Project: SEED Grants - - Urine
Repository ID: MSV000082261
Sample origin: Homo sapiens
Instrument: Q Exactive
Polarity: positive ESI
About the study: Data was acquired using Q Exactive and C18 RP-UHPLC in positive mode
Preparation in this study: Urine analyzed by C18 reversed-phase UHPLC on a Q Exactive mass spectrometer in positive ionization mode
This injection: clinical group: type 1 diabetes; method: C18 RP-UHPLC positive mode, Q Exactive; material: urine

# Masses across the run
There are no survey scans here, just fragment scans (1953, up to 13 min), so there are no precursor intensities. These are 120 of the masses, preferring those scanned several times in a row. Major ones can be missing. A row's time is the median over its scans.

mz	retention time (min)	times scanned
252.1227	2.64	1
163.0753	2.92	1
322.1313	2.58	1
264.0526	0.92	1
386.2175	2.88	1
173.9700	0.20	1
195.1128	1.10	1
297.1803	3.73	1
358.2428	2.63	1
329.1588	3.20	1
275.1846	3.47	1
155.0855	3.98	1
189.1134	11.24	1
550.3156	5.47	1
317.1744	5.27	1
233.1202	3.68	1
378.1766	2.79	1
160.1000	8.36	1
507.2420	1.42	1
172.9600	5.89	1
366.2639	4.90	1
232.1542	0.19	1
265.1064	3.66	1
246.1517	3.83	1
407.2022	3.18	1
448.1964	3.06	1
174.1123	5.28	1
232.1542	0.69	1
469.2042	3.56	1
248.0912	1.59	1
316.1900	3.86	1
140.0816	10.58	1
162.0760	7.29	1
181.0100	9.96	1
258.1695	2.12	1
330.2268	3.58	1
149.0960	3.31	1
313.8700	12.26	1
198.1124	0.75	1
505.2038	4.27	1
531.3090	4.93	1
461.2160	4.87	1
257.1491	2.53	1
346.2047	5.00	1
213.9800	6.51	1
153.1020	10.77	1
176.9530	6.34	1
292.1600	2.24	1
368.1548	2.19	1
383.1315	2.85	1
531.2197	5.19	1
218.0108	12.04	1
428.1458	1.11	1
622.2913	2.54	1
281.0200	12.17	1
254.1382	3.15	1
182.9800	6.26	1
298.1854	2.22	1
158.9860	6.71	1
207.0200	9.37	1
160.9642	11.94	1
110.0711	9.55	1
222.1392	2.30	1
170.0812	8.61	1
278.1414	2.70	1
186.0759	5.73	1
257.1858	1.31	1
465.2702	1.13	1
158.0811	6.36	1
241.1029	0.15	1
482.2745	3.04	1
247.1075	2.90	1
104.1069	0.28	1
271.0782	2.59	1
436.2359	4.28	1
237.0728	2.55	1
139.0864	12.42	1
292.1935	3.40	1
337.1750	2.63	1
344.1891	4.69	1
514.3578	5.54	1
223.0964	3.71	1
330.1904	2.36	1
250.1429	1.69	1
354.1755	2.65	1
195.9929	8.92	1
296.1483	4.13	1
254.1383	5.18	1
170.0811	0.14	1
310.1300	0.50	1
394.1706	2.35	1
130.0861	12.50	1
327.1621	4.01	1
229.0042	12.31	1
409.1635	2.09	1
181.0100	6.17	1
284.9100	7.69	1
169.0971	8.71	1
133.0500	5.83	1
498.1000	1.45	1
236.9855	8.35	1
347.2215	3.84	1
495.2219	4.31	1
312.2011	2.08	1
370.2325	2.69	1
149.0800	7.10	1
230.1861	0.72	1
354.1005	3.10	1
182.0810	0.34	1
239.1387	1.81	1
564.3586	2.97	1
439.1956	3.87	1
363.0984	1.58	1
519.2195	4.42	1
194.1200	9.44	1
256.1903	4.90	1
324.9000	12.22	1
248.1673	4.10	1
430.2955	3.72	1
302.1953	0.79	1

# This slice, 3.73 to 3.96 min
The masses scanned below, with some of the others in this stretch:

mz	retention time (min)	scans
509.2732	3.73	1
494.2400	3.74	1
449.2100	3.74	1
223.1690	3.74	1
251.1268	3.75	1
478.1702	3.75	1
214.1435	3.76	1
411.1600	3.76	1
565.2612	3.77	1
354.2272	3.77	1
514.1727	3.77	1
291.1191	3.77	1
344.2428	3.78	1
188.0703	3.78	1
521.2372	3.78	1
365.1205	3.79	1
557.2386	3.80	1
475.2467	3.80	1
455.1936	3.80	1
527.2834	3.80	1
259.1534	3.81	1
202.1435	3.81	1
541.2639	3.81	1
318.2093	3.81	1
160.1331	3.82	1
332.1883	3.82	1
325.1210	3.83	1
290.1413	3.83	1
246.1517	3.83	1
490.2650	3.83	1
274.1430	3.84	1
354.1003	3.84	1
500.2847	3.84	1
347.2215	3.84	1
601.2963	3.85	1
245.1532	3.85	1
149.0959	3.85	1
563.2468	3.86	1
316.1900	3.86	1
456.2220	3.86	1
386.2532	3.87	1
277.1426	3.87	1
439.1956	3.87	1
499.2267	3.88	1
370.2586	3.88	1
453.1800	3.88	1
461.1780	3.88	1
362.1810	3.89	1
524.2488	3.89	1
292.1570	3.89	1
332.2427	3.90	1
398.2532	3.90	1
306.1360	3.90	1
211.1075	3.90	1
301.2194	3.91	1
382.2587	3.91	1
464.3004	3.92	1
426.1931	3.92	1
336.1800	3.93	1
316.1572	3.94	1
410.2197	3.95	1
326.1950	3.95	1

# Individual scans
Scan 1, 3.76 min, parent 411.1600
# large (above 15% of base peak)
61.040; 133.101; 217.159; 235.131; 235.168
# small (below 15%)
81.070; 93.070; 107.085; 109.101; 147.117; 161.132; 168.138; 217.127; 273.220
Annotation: Likely formula C18H28O9 ([M+Na]+, ion C18H28NaO9+). (p = 0.87).
Annotated peaks: m/z 81.070 C6H9+ | m/z 93.070 C7H9+ | m/z 107.085 C8H11+ | m/z 109.101 C8H13+ | m/z 133.101 C10H13+ | m/z 147.117 C11H15+ | m/z 161.132 C12H17+ | m/z 217.159 C15H21O+ | m/z 235.131 C12H20NaO3+ | m/z 235.168 C15H23O2+

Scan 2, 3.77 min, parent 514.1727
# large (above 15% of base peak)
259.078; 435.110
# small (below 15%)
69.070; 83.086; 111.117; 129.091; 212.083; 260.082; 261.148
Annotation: By mass alone: 129.091 C7H13O2+, 69.070 C5H9+. No formula scored well. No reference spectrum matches.

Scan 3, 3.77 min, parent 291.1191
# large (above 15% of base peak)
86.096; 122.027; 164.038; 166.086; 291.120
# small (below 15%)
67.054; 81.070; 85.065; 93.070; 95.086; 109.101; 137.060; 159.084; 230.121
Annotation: By mass alone: 109.101 C8H13+, 95.086 C7H11+, 93.070 C7H9+, 86.096 C5H12N+, 85.065 C5H9O+, 81.070 C6H9+, 67.054 C5H7+. Commonly read as 86.096 (leucine or isoleucine immonium), though other structures fit. No formula scored well. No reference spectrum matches.

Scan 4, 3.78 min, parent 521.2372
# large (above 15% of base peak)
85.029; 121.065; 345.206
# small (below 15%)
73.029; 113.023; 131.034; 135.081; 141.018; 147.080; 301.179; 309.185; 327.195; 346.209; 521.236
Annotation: Likely formula C27H36O10 ([M+H]+, ion C27H37O10+). (p = 0.98). Likely class: Steroids and steroid derivatives.
Annotated peaks: m/z 73.029 C3H5O2+ | m/z 85.029 C4H5O2+ | m/z 113.023 C5H5O3+ | m/z 121.065 C8H9O+ | m/z 131.034 C5H7O4+ | m/z 135.081 C9H11O+ | m/z 141.018 C6H5O4+ | m/z 147.080 C10H11O+ | m/z 301.179 C19H25O3+ | m/z 309.185 C21H25O2+ | m/z 327.195 C21H27O3+ | m/z 345.206 C21H29O4+ | m/z 521.236 precursor
Candidates for C27H36O10 [M+H]+, with the chance of each: CC12CCC(=O)C=C1CCC1C2C(=O)CC2(C)C(C(=O)COC3OC(C(=O)O)C(O)C(O)C3O)CCC12 (in silico): 9% | CC12CCC(=O)C=C1C(=O)CC1C2CCC2(C)C(C(=O)COC3OC(C(=O)O)C(O)C(O)C3O)CCC12: 3% | CC12CCC(=O)C=C1CCC1C2C(=O)CC2(C)C(C(=O)COC(=O)C(O)C(O)C(O)C(O)C=O)CCC12 (in silico): 3% | other: 85%

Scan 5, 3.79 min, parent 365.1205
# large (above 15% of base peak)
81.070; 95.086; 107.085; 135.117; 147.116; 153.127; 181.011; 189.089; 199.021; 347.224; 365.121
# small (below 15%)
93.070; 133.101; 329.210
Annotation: Likely formula C16H22O8 ([M+Na]+, ion C16H22NaO8+). (p = 0.96).
Annotated peaks: m/z 81.070 C6H9+ | m/z 93.070 C7H9+ | m/z 95.086 C7H11+ | m/z 107.085 C8H11+ | m/z 133.101 C10H13+ | m/z 135.117 C10H15+ | m/z 147.116 C11H15+ | m/z 153.127 C10H17O+ | m/z 181.011 C6H6NaO5+ | m/z 189.089 C10H14NaO2+ | m/z 199.021 C6H8NaO6+ | m/z 365.121 precursor

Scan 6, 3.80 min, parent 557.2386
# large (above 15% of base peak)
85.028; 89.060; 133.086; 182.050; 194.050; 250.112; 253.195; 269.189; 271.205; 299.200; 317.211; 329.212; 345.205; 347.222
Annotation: By mass alone: 133.086 C6H13O3+, 89.060 C4H9O2+, 85.028 C4H5O2+. Commonly read as 133.086 (polyethylene glycol unit), 89.060 (polyethylene glycol unit), though other structures fit. No formula scored well. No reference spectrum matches.

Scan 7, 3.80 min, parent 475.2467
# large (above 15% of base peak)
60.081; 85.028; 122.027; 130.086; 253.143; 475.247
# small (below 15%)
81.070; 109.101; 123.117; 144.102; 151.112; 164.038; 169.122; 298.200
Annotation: Likely formula C22H38N2O7S ([M+H]+, ion C22H39N2O7S+). (p = 0.79).
Annotated peaks: m/z 60.081 C3H10N+ | m/z 81.070 C6H9+ | m/z 85.028 C4H5O2+ | m/z 109.101 C8H13+ | m/z 122.027 C3H8NO2S+ | m/z 123.117 C9H15+ | m/z 130.086 C6H12NO2+ | m/z 144.102 C7H14NO2+ | m/z 151.112 C10H15O+ | m/z 164.038 C5H10NO3S+ | m/z 169.122 C10H17O2+ | m/z 253.143 C14H21O4+ | m/z 298.200 C16H28NO4+ | m/z 475.247 precursor
Candidates for C22H38N2O7S [M+H]+, with the chance of each: CCCCCC=CC(CC(=O)OC(CC(=O)[O-])C[N+](C)(C)C)SCC(NC(C)=O)C(=O)O (in silico): 15% | other: 85%

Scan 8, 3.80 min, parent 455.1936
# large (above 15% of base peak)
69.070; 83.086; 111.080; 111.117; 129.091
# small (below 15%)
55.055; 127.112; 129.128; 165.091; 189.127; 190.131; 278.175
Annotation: By mass alone: 129.091 C7H13O2+, 127.112 C8H15O+, 111.117 C8H15+, 111.080 C7H11O+, 83.086 C6H11+, 69.070 C5H9+, 55.055 C4H7+. No formula scored well. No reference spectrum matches.

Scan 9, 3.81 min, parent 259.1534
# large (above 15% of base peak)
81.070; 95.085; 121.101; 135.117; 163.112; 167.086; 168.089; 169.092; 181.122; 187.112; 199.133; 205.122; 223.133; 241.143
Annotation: Likely formula C13H22O5 ([M+H]+, ion C13H23O5+). (p = 0.93).
Annotated peaks: m/z 81.070 C6H9+ | m/z 95.085 C7H11+ | m/z 121.101 C9H13+ | m/z 135.117 C10H15+ | m/z 163.112 C11H15O+ | m/z 181.122 C11H17O2+ | m/z 187.112 C13H15O+ | m/z 199.133 C11H19O3+ | m/z 205.122 C13H17O2+ | m/z 223.133 C13H19O3+ | m/z 241.143 C13H21O4+
Candidates for C13H22O5 [M+H]+, with the chance of each: 7-[(2R,5R)-5-(carboxymethyl)oxolan-2-yl]heptanoic acid, O=C(O)CCCCCCC1CCC(CC(=O)O)O1: 38% | other: 62%

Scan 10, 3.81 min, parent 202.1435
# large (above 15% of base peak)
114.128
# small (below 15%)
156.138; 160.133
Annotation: [M+H]+ of C10H19NO3, probably N-Acetylaminooctanoic acid, CCCCCCC(NC(C)=O)C(=O)O. (p = 0.73).
Annotated peaks: m/z 114.128 C7H16N+ | m/z 156.138 C9H18NO+ | m/z 160.133 C8H18NO2+
Candidates for C10H19NO3 [M+H]+, with the chance of each: N-Acetylaminooctanoic acid, CCCCCCC(NC(C)=O)C(=O)O: 73% | other: 27%

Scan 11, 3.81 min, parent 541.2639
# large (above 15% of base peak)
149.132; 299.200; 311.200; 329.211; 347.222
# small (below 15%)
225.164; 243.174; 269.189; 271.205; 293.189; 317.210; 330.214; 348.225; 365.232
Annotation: [M+H]+ of C27H40O11; a weak lead is CC12CCC(OC3OC(C(=O)O)C(O)C(O)C3O)CC1CCC1C2C(=O)CC2(C)C1CCC2(O)C(=O)CO or something close to it. (p = 0.52).
Annotated peaks: m/z 149.132 C11H17+ | m/z 225.164 C17H21+ | m/z 243.174 C17H23O+ | m/z 269.189 C19H25O+ | m/z 271.205 C19H27O+ | m/z 293.189 C21H25O+ | m/z 299.200 C20H27O2+ | m/z 311.200 C21H27O2+ | m/z 317.210 C20H29O3+ | m/z 329.211 C21H29O3+ | m/z 347.222 C21H31O4+ | m/z 365.232 C21H33O5+
Candidates for C27H40O11 [M+H]+, with the chance of each: CC12CCC(OC3OC(C(=O)O)C(O)C(O)C3O)CC1CCC1C2C(=O)CC2(C)C1CCC2(O)C(=O)CO: 33% | CC12CCC(O)CC1CCC1C2C(=O)CC2(C)C1CCC2(O)C(=O)COC1OC(C(=O)O)C(O)C(O)C1O: 23% | other: 44%

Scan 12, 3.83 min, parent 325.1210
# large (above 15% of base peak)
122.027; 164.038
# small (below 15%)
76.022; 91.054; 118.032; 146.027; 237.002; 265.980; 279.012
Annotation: Tentative composition C15H21N2O4S+. (p = 0.61).
Annotated peaks: m/z 76.022 C2H6NS+ | m/z 91.054 C7H7+ | m/z 118.032 C4H8NOS+ | m/z 122.027 C3H8NO2S+ | m/z 146.027 C5H8NO2S+ | m/z 164.038 C5H10NO3S+

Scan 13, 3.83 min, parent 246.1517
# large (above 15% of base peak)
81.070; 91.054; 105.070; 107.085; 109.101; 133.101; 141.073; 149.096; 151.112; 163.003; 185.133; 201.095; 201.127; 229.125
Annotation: Likely formula C12H20O2S ([M+NH4]+, ion C12H24NO2S+). (p = 0.74).
Annotated peaks: m/z 81.070 C6H9+ | m/z 91.054 C7H7+ | m/z 105.070 C8H9+ | m/z 107.085 C8H11+ | m/z 109.101 C8H13+ | m/z 133.101 C10H13+ | m/z 141.073 C8H13S+ | m/z 149.096 C10H13O+ | m/z 151.112 C10H15O+ | m/z 201.095 C10H17O2S+ | m/z 229.125 C12H21O2S+

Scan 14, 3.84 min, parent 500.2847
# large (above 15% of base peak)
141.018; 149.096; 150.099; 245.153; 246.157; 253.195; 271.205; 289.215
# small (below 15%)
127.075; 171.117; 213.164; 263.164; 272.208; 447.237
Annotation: Likely formula C25H38O9 ([M+NH4]+, ion C25H42NO9+). (p = 0.80).
Annotated peaks: m/z 127.075 C7H11O2+ | m/z 141.018 C6H5O4+ | m/z 149.096 C10H13O+ | m/z 171.117 C13H15+ | m/z 213.164 C16H21+ | m/z 245.153 C16H21O2+ | m/z 253.195 C19H25+ | m/z 263.164 C16H23O3+ | m/z 271.205 C19H27O+ | m/z 289.215 C19H29O2+ | m/z 447.237 C25H35O7+
Candidates for C25H38O9 [M+NH4]+, with the chance of each: 11-beta-hydroxyandrosterone-3-glucuronide, CC12CC(O)C3C(CCC4CC(OC5OC(C(=O)O)C(O)C(O)C5O)CCC43C)C1CCC2=O: 33% | CC12CC(O)C3C(CCC4CC(OC(=O)C(O)C(O)C(O)C(O)C=O)CCC43C)C1CCC2=O: 4% | CC12CCC3C(CCC4CC(OC5OC(C(=O)O)C(O)C(O)C5O)CC(O)C43C)C1CCC2=O: 4% | other: 59%

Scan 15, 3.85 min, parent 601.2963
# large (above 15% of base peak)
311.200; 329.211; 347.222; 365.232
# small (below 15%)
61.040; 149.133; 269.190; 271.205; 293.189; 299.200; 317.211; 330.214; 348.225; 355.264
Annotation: By mass alone: 149.133 C11H17+. Tentative formulas, best first: C28H45N2O12+, score 0.43. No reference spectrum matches.

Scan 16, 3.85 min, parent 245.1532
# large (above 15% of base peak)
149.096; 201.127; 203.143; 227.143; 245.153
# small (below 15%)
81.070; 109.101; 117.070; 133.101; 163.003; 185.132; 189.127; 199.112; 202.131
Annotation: Ion formula C16H21O2+; adduct and structure open. (p = 1.00).
Annotated peaks: m/z 81.070 C6H9+ | m/z 109.101 C8H13+ | m/z 117.070 C9H9+ | m/z 133.101 C10H13+ | m/z 149.096 C10H13O+ | m/z 185.132 C14H17+ | m/z 189.127 C13H17O+ | m/z 199.112 C14H15O+ | m/z 201.127 C14H17O+ | m/z 203.143 C14H19O+ | m/z 227.143 C16H19O+ | m/z 245.153 precursor

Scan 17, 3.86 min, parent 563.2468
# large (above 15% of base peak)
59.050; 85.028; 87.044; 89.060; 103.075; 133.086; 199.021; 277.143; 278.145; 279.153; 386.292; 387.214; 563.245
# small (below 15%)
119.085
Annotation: Comes out with scan 11, and together they fit one molecule, C27H40O11, as [M+H]+ there and [M+Na]+ here. That would make the ion C27H40NaO11+.
Annotated peaks: m/z 59.050 C3H7O+ | m/z 85.028 C4H5O2+ | m/z 87.044 C4H7O2+ | m/z 89.060 C4H9O2+ | m/z 103.075 C5H11O2+ | m/z 119.085 C9H11+ | m/z 133.086 C6H13O3+ | m/z 199.021 C6H8NaO6+ | m/z 277.143 C16H21O4+ | m/z 387.214 C21H32NaO5+ | m/z 563.245 precursor
Candidates for C27H40O11 [M+Na]+, with the chance of each: Tetrahydroaldosterone-3-glucuronide, CC12CCC(OC3OC(C(=O)O)C(O)C(O)C3O)CC1CCC1C2C2CC3(C(O)O2)C(C(=O)CO)CCC13: 13% | CC12CCC(O)CC1CCC1C2C(=O)CC2(C)C1CCC2(O)C(=O)COC1OC(C(=O)O)C(O)C(O)C1O: 10% | other: 77%

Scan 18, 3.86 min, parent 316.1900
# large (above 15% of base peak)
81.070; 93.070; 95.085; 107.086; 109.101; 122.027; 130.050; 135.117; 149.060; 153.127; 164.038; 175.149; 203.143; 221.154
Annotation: Tentative composition C19H26NO3+. The call may need more than this one scan. (p = 0.64).
Annotated peaks: m/z 81.070 C6H9+ | m/z 93.070 C7H9+ | m/z 95.085 C7H11+ | m/z 107.086 C8H11+ | m/z 109.101 C8H13+ | m/z 130.050 C5H8NO3+ | m/z 135.117 C10H15+ | m/z 149.060 C9H9O2+ | m/z 153.127 C10H17O+ | m/z 175.149 C13H19+ | m/z 203.143 C14H19O+ | m/z 221.154 C14H21O2+
Candidates for C19H25NO3 [M+H]+, with the chance of each: Aculene A, CCC1=CC(=O)C2(C)C1=CC=C(C)CC2OC(=O)C1CCCN1: 21% | other: 79%

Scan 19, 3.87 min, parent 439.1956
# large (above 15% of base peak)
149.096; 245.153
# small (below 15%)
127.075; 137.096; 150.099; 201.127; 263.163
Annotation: Tentative composition C22H31O9+. (p = 0.60).
Annotated peaks: m/z 127.075 C7H11O2+ | m/z 137.096 C9H13O+ | m/z 149.096 C10H13O+ | m/z 201.127 C14H17O+ | m/z 245.153 C16H21O2+ | m/z 263.163 C16H23O3+

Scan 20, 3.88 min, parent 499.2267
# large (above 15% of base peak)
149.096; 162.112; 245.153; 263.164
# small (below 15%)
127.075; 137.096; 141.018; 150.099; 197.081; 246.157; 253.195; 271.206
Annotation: By mass alone: 162.112 C7H16NO3+, 149.096 C10H13O+, 137.096 C9H13O+, 127.075 C7H11O2+. Tentative formulas, best first: C23H35N2O10+, score 0.16. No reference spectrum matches.

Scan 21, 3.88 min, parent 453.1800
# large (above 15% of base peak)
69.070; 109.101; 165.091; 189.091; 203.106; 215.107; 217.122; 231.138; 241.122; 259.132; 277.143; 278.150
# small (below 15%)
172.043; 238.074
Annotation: By mass alone: 109.101 C8H13+, 69.070 C5H9+. Tentative formulas, best first: C20H29N4O6S+, score 0.27. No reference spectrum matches.

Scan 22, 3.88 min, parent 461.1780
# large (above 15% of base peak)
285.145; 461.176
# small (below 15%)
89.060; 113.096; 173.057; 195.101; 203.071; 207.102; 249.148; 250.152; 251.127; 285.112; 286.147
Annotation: Likely formula C22H30O9 ([M+Na]+, ion C22H30NaO9+). This ion alone may not settle the call. (p = 0.91).
Annotated peaks: m/z 89.060 C4H9O2+ | m/z 113.096 C7H13O+ | m/z 173.057 C9H10NaO2+ | m/z 195.101 C11H15O3+ | m/z 203.071 C12H11O3+ | m/z 207.102 C12H15O3+ | m/z 249.148 C15H21O3+ | m/z 251.127 C14H19O4+ | m/z 285.112 C17H17O4+ | m/z 285.145 C16H22NaO3+ | m/z 461.176 precursor

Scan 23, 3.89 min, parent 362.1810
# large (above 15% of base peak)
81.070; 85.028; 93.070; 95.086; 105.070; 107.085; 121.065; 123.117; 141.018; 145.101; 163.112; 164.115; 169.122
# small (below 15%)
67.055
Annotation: Likely formula C16H24O8 ([M+NH4]+, ion C16H28NO8+). (p = 0.96).
Annotated peaks: m/z 67.055 C5H7+ | m/z 81.070 C6H9+ | m/z 85.028 C4H5O2+ | m/z 93.070 C7H9+ | m/z 95.086 C7H11+ | m/z 105.070 C8H9+ | m/z 107.085 C8H11+ | m/z 121.065 C8H9O+ | m/z 123.117 C9H15+ | m/z 141.018 C6H5O4+ | m/z 145.101 C11H13+ | m/z 163.112 C11H15O+ | m/z 169.122 C10H17O2+

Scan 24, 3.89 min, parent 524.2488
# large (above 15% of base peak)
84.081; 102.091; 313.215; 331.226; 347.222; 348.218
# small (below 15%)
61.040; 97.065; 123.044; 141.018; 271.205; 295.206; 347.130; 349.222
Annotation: Tentative composition C26H38NO10+. This scan alone may not settle the call. (p = 0.72).
Annotated peaks: m/z 84.081 C5H10N+ | m/z 97.065 C6H9O+ | m/z 102.091 C5H12NO+ | m/z 123.044 C7H7O2+ | m/z 141.018 C6H5O4+ | m/z 271.205 C19H27O+ | m/z 295.206 C21H27O+ | m/z 313.215 C21H29O2+ | m/z 331.226 C21H31O3+ | m/z 347.222 C21H31O4+ | m/z 348.218 C20H30NO4+

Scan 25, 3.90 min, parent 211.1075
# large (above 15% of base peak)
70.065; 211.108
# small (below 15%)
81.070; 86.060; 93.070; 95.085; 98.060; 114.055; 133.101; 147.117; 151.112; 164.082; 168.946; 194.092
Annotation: [M+H]+ of C10H14N2O3; a weak lead is Cyclic-Pro-hyp, O=C1C2CC(O)CN2C(=O)C2CCCN12 or something close to it. (p = 0.50).
Annotated peaks: m/z 70.065 C4H8N+ | m/z 81.070 C6H9+ | m/z 86.060 C4H8NO+ | m/z 93.070 C7H9+ | m/z 95.085 C7H11+ | m/z 98.060 C5H8NO+ | m/z 114.055 C5H8NO2+ | m/z 211.108 precursor
Candidates for C10H14N2O3 [M+H]+, with the chance of each: Cyclic-Pro-hyp, O=C1C2CC(O)CN2C(=O)C2CCCN12: 43% | other: 57%

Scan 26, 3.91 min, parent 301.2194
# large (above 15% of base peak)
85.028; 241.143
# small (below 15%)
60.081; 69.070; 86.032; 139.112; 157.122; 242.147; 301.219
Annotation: By mass alone: 157.122 C9H17O2+, 139.112 C9H15O+, 85.028 C4H5O2+, 69.070 C5H9+, 60.081 C3H10N+. Commonly read as 85.028 (the acylcarnitine marker), though other structures fit. Tentative formulas, best first: C17H33O2S+, score 0.20. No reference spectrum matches.

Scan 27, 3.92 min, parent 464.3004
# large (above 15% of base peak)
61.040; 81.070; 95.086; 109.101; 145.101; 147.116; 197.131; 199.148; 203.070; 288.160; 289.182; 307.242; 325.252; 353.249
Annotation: Likely formula C26H41NO6 ([M+H]+, ion C26H42NO6+). (p = 0.94).
Annotated peaks: m/z 81.070 C6H9+ | m/z 95.086 C7H11+ | m/z 109.101 C8H13+ | m/z 145.101 C11H13+ | m/z 147.116 C11H15+ | m/z 197.131 C15H17+ | m/z 199.148 C15H19+ | m/z 203.070 C12H11O3+ | m/z 288.160 C17H22NO3+ | m/z 307.242 C23H31+ | m/z 325.252 C23H33O+ | m/z 353.249 C24H33O2+
Candidates for C26H41NO6 [M+H]+, with the chance of each: CC(CCC(=O)NCC(=O)O)C1CCC2C3C(O)CC4CC(O)CCC4(C)C3CC(=O)C12C (in silico): 15% | other: 85%

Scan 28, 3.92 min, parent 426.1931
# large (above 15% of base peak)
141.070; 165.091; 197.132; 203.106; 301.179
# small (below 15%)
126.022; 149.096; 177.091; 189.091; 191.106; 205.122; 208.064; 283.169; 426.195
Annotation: Likely formula C21H31NO6S ([M+H]+, ion C21H32NO6S+). (p = 0.81).
Annotated peaks: m/z 126.022 C2H8NO3S+ | m/z 141.070 C11H9+ | m/z 149.096 C10H13O+ | m/z 165.091 C10H13O2+ | m/z 177.091 C11H13O2+ | m/z 189.091 C12H13O2+ | m/z 191.106 C12H15O2+ | m/z 197.132 C15H17+ | m/z 203.106 C13H15O2+ | m/z 205.122 C13H17O2+ | m/z 208.064 C7H14NO4S+ | m/z 283.169 C19H23O2+ | m/z 301.179 C19H25O3+ | m/z 426.195 precursor

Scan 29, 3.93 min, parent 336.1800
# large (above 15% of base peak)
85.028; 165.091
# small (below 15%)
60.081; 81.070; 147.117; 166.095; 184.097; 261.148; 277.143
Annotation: Ion formula C18H26NO5+; adduct and structure open. (p = 1.00).
Annotated peaks: m/z 60.081 C3H10N+ | m/z 81.070 C6H9+ | m/z 85.028 C4H5O2+ | m/z 147.117 C11H15+ | m/z 165.091 C10H13O2+ | m/z 184.097 C9H14NO3+ | m/z 261.148 C16H21O3+ | m/z 277.143 C16H21O4+

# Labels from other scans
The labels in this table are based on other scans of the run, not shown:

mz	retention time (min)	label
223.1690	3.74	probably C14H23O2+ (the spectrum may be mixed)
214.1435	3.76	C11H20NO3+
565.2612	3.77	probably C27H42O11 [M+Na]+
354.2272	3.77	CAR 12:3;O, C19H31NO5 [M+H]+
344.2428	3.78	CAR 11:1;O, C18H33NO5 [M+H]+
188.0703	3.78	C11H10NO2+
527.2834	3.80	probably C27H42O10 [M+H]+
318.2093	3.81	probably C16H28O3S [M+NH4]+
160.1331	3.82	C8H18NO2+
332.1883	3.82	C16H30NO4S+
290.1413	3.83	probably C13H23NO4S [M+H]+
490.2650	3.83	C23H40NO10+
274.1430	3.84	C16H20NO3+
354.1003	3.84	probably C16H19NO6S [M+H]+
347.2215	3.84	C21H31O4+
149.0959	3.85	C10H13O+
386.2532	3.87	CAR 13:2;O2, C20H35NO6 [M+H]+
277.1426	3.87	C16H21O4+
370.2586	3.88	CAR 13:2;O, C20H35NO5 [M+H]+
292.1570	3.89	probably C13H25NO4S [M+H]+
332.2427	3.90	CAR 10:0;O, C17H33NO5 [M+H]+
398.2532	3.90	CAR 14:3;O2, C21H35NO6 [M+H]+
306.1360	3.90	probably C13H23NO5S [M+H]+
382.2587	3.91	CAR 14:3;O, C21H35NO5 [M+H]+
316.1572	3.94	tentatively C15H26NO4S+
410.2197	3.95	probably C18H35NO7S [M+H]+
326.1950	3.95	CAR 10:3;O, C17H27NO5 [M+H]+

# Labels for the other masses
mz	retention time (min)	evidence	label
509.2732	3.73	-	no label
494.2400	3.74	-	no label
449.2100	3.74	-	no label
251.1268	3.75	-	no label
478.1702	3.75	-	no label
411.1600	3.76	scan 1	probably C18H28O9 [M+Na]+
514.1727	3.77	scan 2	no label
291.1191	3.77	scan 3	no label
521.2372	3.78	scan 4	probably C27H36O10 [M+H]+
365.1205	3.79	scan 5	probably C16H22O8 [M+Na]+
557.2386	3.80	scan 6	no label
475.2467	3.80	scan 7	probably C22H38N2O7S [M+H]+
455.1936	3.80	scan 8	no label
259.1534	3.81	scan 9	probably C13H22O5 [M+H]+
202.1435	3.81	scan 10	likely N-Acetylaminooctanoic acid, C10H19NO3 [M+H]+
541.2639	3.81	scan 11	tentatively CC12CCC(OC3OC(C(=O)O)C(O)C(O)C3O)CC1CCC1C2C(=O)CC2(C)C1CCC2(O)C(=O)CO or an isomer, C27H40O11 [M+H]+
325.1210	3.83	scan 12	tentatively C15H21N2O4S+
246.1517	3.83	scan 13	probably C12H20O2S [M+NH4]+
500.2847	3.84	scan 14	probably C25H38O9 [M+NH4]+
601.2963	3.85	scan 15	no label
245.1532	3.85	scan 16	C16H21O2+
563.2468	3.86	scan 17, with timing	probably [M+Na]+ of the molecule that gives 541.2639 (C27H40O11)
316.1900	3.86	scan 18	tentatively C19H26NO3+
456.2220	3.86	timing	probably [M+NH4]+ of the molecule that gives 461.1780 (C22H30O9)
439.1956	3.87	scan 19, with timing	probably [M+H]+ of the molecule that gives 461.1780 (C22H30O9)
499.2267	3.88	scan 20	no label
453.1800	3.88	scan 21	no label
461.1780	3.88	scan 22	probably C22H30O9 [M+Na]+
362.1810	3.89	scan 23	probably C16H24O8 [M+NH4]+
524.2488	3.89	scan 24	tentatively C26H38NO10+
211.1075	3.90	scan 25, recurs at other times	tentatively Cyclic-Pro-hyp or an isomer, C10H14N2O3 [M+H]+ (perhaps background, or a peak's tail)
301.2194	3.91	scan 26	no label
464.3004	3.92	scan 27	probably C26H41NO6 [M+H]+
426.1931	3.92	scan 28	probably C21H31NO6S [M+H]+
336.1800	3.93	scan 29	C18H26NO5+

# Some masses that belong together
- At 3.81 min, 2 masses probably come from one molecule, tentatively CC12CCC(OC3OC(C(=O)O)C(O)C(O)C3O)CC1CCC1C2C(=O)CC2(C)C1CCC2(O)C(=O)CO or an isomer (C27H40O11): 541.2639 [M+H]+ and 563.2468 [M+Na]+.
- At 3.88 min, 3 masses probably come from one molecule, C22H30O9: 461.1780 [M+Na]+, 439.1956 [M+H]+ and 456.2220 [M+NH4]+.